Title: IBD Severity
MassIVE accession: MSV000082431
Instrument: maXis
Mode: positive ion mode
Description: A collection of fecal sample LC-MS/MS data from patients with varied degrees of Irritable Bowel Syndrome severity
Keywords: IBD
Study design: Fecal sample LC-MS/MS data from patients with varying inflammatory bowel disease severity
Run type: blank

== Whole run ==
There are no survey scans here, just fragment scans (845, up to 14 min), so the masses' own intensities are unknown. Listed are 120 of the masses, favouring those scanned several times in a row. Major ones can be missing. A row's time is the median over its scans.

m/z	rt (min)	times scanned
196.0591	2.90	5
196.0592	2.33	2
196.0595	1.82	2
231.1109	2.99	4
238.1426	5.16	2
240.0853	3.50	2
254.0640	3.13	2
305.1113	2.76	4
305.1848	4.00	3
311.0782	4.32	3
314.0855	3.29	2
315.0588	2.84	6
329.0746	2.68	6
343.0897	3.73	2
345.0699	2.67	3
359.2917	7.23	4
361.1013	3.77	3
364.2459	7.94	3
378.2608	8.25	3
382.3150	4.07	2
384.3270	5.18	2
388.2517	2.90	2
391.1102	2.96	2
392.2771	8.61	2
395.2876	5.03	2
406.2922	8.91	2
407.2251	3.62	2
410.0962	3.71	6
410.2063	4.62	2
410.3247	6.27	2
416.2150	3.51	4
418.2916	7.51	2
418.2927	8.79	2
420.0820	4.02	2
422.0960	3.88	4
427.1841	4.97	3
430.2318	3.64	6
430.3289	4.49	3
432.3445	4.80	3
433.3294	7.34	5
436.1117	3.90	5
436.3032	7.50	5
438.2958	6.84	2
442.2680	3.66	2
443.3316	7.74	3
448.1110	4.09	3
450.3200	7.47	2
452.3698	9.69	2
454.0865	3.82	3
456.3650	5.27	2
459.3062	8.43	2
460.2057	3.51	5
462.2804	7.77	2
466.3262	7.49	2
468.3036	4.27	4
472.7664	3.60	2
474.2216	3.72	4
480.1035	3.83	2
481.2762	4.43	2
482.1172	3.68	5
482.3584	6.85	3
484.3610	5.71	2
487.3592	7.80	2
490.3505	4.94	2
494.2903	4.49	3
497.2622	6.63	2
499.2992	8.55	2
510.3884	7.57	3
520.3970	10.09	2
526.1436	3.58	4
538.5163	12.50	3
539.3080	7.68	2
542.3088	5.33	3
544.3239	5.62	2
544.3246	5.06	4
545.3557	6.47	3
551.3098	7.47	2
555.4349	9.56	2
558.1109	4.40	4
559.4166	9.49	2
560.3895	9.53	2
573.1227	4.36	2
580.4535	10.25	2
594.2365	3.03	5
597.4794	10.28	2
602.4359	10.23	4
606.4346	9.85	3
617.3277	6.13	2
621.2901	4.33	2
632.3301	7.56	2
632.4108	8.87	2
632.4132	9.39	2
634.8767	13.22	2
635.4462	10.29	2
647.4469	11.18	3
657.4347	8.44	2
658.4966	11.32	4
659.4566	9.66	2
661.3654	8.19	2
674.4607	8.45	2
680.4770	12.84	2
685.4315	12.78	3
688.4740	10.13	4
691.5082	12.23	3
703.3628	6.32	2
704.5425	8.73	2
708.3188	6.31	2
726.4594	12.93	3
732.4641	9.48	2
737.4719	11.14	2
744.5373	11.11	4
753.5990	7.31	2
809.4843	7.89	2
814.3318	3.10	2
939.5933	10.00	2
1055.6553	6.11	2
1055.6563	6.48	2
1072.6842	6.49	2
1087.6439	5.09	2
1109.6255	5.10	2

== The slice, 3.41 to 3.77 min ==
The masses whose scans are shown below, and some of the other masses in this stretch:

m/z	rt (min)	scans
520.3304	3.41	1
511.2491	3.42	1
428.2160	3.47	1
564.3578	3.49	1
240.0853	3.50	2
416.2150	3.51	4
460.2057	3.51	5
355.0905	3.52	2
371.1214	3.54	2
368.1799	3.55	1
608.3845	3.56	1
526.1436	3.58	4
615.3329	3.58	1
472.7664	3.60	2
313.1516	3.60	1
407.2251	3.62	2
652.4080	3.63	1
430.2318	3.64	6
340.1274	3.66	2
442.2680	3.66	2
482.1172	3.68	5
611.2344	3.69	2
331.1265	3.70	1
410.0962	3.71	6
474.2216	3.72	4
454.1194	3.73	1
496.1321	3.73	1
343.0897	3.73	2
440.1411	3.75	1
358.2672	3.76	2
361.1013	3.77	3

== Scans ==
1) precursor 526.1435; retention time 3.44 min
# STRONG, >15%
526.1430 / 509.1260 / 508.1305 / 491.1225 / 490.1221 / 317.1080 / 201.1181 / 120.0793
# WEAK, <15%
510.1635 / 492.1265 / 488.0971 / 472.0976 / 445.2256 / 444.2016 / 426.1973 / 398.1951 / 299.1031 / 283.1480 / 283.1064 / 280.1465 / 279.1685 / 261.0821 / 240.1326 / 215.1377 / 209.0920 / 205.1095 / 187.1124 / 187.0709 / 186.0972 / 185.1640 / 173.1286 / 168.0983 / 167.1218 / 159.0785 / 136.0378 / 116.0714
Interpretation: Precursor loses H2O to 508.1305, 2 H2O to 490.1221. Fragments with one fitting formula: 116.0714 C5H10NO2+. Formula candidates: C23H23F3N3O8+, score 0.21; C26H28N3O5S2+, score 0.09.

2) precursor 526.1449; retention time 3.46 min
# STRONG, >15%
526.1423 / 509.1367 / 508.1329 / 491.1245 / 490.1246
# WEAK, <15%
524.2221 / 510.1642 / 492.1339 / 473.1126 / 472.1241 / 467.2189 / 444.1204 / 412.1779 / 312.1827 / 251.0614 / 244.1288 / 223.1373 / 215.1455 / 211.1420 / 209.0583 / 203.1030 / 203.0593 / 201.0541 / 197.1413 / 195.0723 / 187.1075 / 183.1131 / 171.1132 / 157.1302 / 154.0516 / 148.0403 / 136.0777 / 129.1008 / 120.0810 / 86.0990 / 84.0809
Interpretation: Precursor loses H2O to 508.1329, 2 H2O to 490.1246. Fragments with one fitting formula: 120.0810 C8H10N+, 84.0809 C5H10N+.

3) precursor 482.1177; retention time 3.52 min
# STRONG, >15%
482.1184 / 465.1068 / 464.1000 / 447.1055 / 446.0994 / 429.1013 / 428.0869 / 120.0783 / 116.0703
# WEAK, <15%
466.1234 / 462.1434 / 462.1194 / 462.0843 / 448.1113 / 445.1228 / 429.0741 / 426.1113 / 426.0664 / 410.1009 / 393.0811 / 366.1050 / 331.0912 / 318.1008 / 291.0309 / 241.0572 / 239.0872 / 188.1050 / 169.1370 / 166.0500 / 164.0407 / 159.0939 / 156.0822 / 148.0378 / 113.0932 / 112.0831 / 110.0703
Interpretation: Precursor loses 2 H2O to 446.0994, 3 H2O to 428.0869. Fragments with one fitting formula: 116.0703 C5H10NO2+.

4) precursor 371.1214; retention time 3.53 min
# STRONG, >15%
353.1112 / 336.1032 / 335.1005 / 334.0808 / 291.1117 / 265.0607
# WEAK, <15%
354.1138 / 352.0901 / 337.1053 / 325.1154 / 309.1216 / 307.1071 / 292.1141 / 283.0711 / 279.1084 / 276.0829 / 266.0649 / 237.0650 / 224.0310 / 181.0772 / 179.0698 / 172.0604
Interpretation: Composition C19H19N2O6+; not identified further. Estimated probability 0.95.
Annotated peaks:
353.1112 C19H17N2O5+ (loss of H2O)
335.1005 C19H15N2O4+ (loss of 2 H2O)
325.1154 C18H17N2O4+ (loss of CH2O2)
309.1216 C18H17N2O3+ (loss of CH2O3)
307.1071 C18H15N2O3+ (loss of CH2O2 + H2O)
291.1117 C18H15N2O2+ (loss of CH4O4)
265.0607 C15H9N2O3+ (loss of C4H10O3)

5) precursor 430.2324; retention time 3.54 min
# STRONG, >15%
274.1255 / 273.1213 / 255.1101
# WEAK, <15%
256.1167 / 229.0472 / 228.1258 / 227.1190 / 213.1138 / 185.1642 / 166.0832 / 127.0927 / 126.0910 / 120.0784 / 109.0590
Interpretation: Tentative composition C23H32N3O5+. Estimated probability 0.84.
Annotated peaks:
273.1213 C15H17N2O3+ (loss of C8H15NO2)
256.1167 C12H18NO5+ (loss of C11H14N2)
255.1101 C15H15N2O2+ (loss of C8H17NO3)

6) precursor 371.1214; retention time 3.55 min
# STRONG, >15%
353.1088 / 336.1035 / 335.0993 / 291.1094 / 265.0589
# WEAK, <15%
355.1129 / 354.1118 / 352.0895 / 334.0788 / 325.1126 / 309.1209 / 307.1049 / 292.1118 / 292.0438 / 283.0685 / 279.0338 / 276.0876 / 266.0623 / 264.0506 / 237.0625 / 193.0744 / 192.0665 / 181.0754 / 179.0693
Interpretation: Composition C19H19N2O6+; not identified further. Estimated probability 0.95.
Annotated peaks:
353.1088 C19H17N2O5+ (loss of H2O)
335.0993 C19H15N2O4+ (loss of 2 H2O)
309.1209 C18H17N2O3+ (loss of CH2O3)
307.1049 C18H15N2O3+ (loss of CH2O2 + H2O)
291.1094 C18H15N2O2+ (loss of CH4O4)
283.0685 C15H11N2O4+ (loss of C4H8O2)
265.0589 C15H9N2O3+ (loss of C4H10O3)

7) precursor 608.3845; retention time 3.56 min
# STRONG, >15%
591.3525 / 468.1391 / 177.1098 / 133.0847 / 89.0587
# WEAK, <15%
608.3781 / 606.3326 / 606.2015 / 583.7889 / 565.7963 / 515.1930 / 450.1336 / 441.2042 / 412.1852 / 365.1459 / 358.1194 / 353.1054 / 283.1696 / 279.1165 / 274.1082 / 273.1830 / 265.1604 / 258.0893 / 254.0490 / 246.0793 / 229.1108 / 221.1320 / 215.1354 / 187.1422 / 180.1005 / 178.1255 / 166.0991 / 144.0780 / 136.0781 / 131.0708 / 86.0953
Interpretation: Best structure, with high confidence: HO-PEG13-OH, OCCOCCOCCOCCOCCOCCOCCOCCOCCOCCOCCOCCOCCO (C26H54O14, [M+NH4]+). Estimated probability 1.00. Class: Organooxygen compounds.
Annotated peaks:
608.3781 C26H58NO14+ precursor
591.3525 C26H55O14+ (loss of NH3)
283.1696 C19H23O2+
274.1082 C15H16NO4+
273.1830 C18H25O2+
254.0490 C7H12NO9+
246.0793 C6H16NO9+
221.1320 C17H17+
180.1005 C10H14NO2+
177.1098 C8H17O4+ (*CCOCCOCCOCCO)
133.0847 C6H13O3+ (*CCOCCOCCO)
131.0708 C6H11O3+
89.0587 C4H9O2+ (*CCOCCO)
Structure candidates for C26H54O14 [M+NH4]+, most likely first:
HO-PEG13-OH, OCCOCCOCCOCCOCCOCCOCCOCCOCCOCCOCCOCCOCCO, p=100%
other, p=0%

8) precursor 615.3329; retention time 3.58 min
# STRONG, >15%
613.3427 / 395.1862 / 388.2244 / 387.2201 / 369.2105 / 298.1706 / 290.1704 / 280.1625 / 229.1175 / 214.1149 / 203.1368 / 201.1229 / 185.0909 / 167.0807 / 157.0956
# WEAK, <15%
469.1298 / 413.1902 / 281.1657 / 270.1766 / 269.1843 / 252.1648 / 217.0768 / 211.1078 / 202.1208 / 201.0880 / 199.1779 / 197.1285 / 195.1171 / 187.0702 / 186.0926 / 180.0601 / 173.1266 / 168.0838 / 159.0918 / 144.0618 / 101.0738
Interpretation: C27H47N6O10+; most likely C27H46N6O10 as [M+H]+. No structure assigned. Estimated probability 0.94. Class: Polypeptides.
Annotated peaks:
298.1706 C9H24N5O6+
290.1704 C12H24N3O5+
270.1766 C8H24N5O5+
269.1843 C14H25N2O3+
252.1648 C8H22N5O4+
211.1078 C10H15N2O3+
202.1208 C13H16NO+
201.1229 C9H17N2O3+
201.0880 C9H9N6+
197.1285 C10H17N2O2+
195.1171 C15H15+
185.0909 C8H13N2O3+
180.0601 C4H10N3O5+
173.1266 C8H17N2O2+
167.0807 C8H11N2O2+
159.0918 C10H11N2+
157.0956 C7H13N2O2+

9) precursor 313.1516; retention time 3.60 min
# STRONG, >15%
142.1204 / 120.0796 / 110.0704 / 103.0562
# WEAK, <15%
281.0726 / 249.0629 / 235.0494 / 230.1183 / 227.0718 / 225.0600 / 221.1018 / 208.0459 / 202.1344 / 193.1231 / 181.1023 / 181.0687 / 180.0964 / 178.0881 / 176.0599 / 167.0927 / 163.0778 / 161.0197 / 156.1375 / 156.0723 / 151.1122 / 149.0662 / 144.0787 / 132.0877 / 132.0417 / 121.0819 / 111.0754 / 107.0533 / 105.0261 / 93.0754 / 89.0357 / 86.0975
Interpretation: C18H21N2O3+; most likely C18H20N2O3 as [M+H]+. No structure assigned.

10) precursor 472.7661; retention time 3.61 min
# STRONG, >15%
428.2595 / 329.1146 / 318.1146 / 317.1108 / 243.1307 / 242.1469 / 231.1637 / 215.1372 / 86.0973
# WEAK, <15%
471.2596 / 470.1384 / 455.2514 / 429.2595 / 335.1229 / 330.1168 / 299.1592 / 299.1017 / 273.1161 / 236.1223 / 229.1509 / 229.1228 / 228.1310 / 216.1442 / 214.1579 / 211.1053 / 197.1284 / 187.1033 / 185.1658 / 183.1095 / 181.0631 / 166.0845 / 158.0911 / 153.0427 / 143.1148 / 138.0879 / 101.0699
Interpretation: Fragments with one fitting formula: 101.0699 C4H9N2O+, 86.0973 C5H12N+.

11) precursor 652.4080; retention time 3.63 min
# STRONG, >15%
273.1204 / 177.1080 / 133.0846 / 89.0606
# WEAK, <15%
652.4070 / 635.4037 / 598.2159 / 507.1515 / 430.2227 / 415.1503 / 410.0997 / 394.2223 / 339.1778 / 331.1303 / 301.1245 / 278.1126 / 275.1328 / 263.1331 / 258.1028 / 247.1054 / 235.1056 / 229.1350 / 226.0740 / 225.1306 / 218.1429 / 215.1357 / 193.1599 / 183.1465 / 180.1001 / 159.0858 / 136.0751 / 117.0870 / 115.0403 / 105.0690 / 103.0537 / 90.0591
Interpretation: Tentative composition C28H62NO15+. Estimated probability 0.74.
Annotated peaks:
652.4070 C28H62NO15+ precursor
339.1778 C18H27O6+
301.1245 C14H21O7+
225.1306 C9H21O6+
180.1001 C10H14NO2+
133.0846 C6H13O3+
105.0690 C8H9+
103.0537 C8H7+
89.0606 C4H9O2+

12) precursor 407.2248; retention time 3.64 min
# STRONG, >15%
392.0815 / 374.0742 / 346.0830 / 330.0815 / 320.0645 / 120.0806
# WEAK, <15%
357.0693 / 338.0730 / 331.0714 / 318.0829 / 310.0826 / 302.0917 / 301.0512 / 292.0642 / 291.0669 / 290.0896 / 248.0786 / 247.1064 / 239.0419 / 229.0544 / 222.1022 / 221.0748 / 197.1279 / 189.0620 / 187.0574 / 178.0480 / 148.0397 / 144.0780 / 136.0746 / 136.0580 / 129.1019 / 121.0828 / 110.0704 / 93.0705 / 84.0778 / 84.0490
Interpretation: Fragments with one fitting formula: 120.0806 C8H10N+, 93.0705 C7H9+.

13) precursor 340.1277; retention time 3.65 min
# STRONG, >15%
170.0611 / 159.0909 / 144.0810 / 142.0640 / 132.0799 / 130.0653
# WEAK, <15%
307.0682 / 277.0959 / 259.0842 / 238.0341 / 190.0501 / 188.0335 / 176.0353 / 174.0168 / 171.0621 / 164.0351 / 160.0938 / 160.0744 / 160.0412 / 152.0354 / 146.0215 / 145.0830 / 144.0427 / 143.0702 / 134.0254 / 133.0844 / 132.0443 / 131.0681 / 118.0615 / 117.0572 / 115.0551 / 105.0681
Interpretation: C18H18N3O4+; most likely C18H17N3O4 as [M+H]+. No structure assigned. Estimated probability 0.97. Class: Carboxylic acids and derivatives.
Annotated peaks:
188.0335 C10H6NO3+ (loss of C8H12N2O)
160.0744 C10H10NO+ (loss of C8H8N2O3)
159.0909 C10H11N2+ (loss of C8H7NO4)
144.0810 C10H10N+ (loss of C8H8N2O4)
142.0640 C10H8N+ (loss of C8H10N2O4)
132.0799 C9H10N+
132.0443 C8H6NO+
130.0653 C9H8N+
Structure candidates for C18H17N3O4 [M+H]+, most likely first:
NC(Cc1c[nH]c2ccccc12)C(=O)Nc1ccc(O)c(C(=O)O)c1 (in silico), p=22%
other, p=78%

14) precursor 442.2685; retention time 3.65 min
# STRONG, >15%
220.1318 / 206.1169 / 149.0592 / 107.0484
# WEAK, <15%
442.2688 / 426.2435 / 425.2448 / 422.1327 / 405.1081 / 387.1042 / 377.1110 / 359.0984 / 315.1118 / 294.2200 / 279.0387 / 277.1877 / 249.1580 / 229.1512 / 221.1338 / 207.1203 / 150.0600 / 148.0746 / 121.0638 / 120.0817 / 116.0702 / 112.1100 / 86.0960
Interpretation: C25H36N3O4+; most likely C25H35N3O4 as [M+H]+. No structure assigned. Estimated probability 0.94.
Annotated peaks:
442.2688 C25H36N3O4+ precursor
425.2448 C25H33N2O4+ (loss of NH3)
277.1877 C16H25N2O2+ (loss of C9H11NO2)
249.1580 C14H21N2O2+ (loss of C11H15NO2)
220.1318 C13H18NO2+
206.1169 C12H16NO2+
149.0592 C9H9O2+
121.0638 C8H9O+
107.0484 C7H7O+
86.0960 C5H12N+
Structure candidates for C25H35N3O4 [M+H]+, most likely first:
O=C(CCc1ccccc1O)NCCCCNCCCNC(=O)CCc1ccccc1O (in silico), p=14%
other, p=86%

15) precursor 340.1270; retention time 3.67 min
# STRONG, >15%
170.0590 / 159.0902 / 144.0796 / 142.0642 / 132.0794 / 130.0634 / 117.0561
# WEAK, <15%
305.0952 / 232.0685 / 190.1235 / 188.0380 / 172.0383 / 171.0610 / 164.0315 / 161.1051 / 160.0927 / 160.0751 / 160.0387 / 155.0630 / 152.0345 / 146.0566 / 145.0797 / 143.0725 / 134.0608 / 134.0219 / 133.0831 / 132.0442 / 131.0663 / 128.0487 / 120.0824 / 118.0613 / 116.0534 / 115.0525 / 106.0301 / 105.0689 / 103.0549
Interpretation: C18H18N3O4+; most likely C18H17N3O4 as [M+H]+. No structure assigned. Estimated probability 0.97. Class: Carboxylic acids and derivatives.
Annotated peaks:
172.0383 C10H6NO2+ (loss of C8H12N2O2)
170.0590 C11H8NO+ (loss of C7H10N2O3)
160.0751 C10H10NO+ (loss of C8H8N2O3)
160.0387 C9H6NO2+ (loss of C9H12N2O2)
159.0902 C10H11N2+ (loss of C8H7NO4)
152.0345 C7H6NO3+ (loss of C11H12N2O)
144.0796 C10H10N+ (loss of C8H8N2O4)
142.0642 C10H8N+ (loss of C8H10N2O4)
132.0794 C9H10N+
130.0634 C9H8N+
115.0525 C9H7+
Structure candidates for C18H17N3O4 [M+H]+, most likely first:
NC(Cc1c[nH]c2ccccc12)C(=O)Nc1ccc(O)c(C(=O)O)c1 (in silico), p=22%
other, p=78%

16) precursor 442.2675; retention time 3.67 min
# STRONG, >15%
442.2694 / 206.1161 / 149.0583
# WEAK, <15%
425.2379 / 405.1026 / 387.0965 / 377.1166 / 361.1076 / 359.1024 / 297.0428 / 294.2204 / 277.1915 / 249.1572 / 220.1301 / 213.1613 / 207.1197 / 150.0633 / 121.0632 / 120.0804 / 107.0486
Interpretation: C25H36N3O4+; most likely C25H35N3O4 as [M+H]+. No structure assigned. Estimated probability 0.95.
Annotated peaks:
442.2694 C25H36N3O4+ precursor
425.2379 C25H33N2O4+ (loss of NH3)
220.1301 C13H18NO2+
206.1161 C12H16NO2+
149.0583 C9H9O2+
121.0632 C8H9O+
Structure candidates for C25H35N3O4 [M+H]+, most likely first:
O=C(CCc1ccccc1O)NCCCCNCCCNC(=O)CCc1ccccc1O (in silico), p=14%
other, p=86%

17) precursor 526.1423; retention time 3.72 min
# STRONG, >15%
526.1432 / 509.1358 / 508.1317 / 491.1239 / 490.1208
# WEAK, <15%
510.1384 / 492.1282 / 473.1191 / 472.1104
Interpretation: Precursor loses H2O to 508.1317, 2 H2O to 490.1208. Formula candidates: C19H28NO16+, score 0.71. If C19H28NO16+: peaks explained: 508.1317 C19H26NO15+, 490.1208 C19H24NO14+, 472.1104 C19H22NO13+.

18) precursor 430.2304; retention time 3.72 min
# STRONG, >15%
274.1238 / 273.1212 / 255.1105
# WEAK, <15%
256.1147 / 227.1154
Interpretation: C23H32N3O5+; most likely C23H31N3O5 as [M+H]+. No structure assigned. Estimated probability 0.73.
Annotated peaks:
273.1212 C15H17N2O3+ (loss of C8H15NO2)
255.1105 C15H15N2O2+ (loss of C8H17NO3)
227.1154 C14H15N2O+

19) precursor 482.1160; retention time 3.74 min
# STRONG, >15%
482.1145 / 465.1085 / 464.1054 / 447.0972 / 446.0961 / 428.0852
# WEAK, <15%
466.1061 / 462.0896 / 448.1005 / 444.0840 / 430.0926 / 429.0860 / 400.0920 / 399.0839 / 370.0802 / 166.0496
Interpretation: Precursor loses H2O to 464.1054, 2 H2O to 446.0961, 3 H2O to 428.0852.

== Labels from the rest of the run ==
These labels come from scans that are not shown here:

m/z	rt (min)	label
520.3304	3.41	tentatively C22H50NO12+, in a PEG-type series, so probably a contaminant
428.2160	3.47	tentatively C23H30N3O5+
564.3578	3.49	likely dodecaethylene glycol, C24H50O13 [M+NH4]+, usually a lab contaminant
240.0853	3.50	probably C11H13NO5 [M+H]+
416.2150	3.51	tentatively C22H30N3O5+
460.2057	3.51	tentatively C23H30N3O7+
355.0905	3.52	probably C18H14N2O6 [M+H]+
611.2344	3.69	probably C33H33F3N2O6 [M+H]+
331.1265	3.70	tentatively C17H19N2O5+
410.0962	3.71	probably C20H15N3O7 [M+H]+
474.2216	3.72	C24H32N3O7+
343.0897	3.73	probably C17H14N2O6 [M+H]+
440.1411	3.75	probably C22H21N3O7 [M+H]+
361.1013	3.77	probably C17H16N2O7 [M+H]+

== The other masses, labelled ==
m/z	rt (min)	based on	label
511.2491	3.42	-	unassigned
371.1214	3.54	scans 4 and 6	C19H19N2O6+
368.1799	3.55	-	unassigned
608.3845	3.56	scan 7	HO-PEG13-OH, C26H54O14 [M+NH4]+, usually a lab contaminant
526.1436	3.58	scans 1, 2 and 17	unassigned
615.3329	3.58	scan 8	probably C27H46N6O10 [M+H]+
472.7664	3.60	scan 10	unassigned
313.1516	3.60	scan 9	probably C18H20N2O3 [M+H]+
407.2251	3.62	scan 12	unassigned
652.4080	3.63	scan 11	tentatively C28H62NO15+, in a PEG-type series, so probably a contaminant
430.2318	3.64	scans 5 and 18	probably C23H31N3O5 [M+H]+
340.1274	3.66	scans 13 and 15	probably C18H17N3O4 [M+H]+
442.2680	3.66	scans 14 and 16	probably C25H35N3O4 [M+H]+
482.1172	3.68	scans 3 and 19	unassigned
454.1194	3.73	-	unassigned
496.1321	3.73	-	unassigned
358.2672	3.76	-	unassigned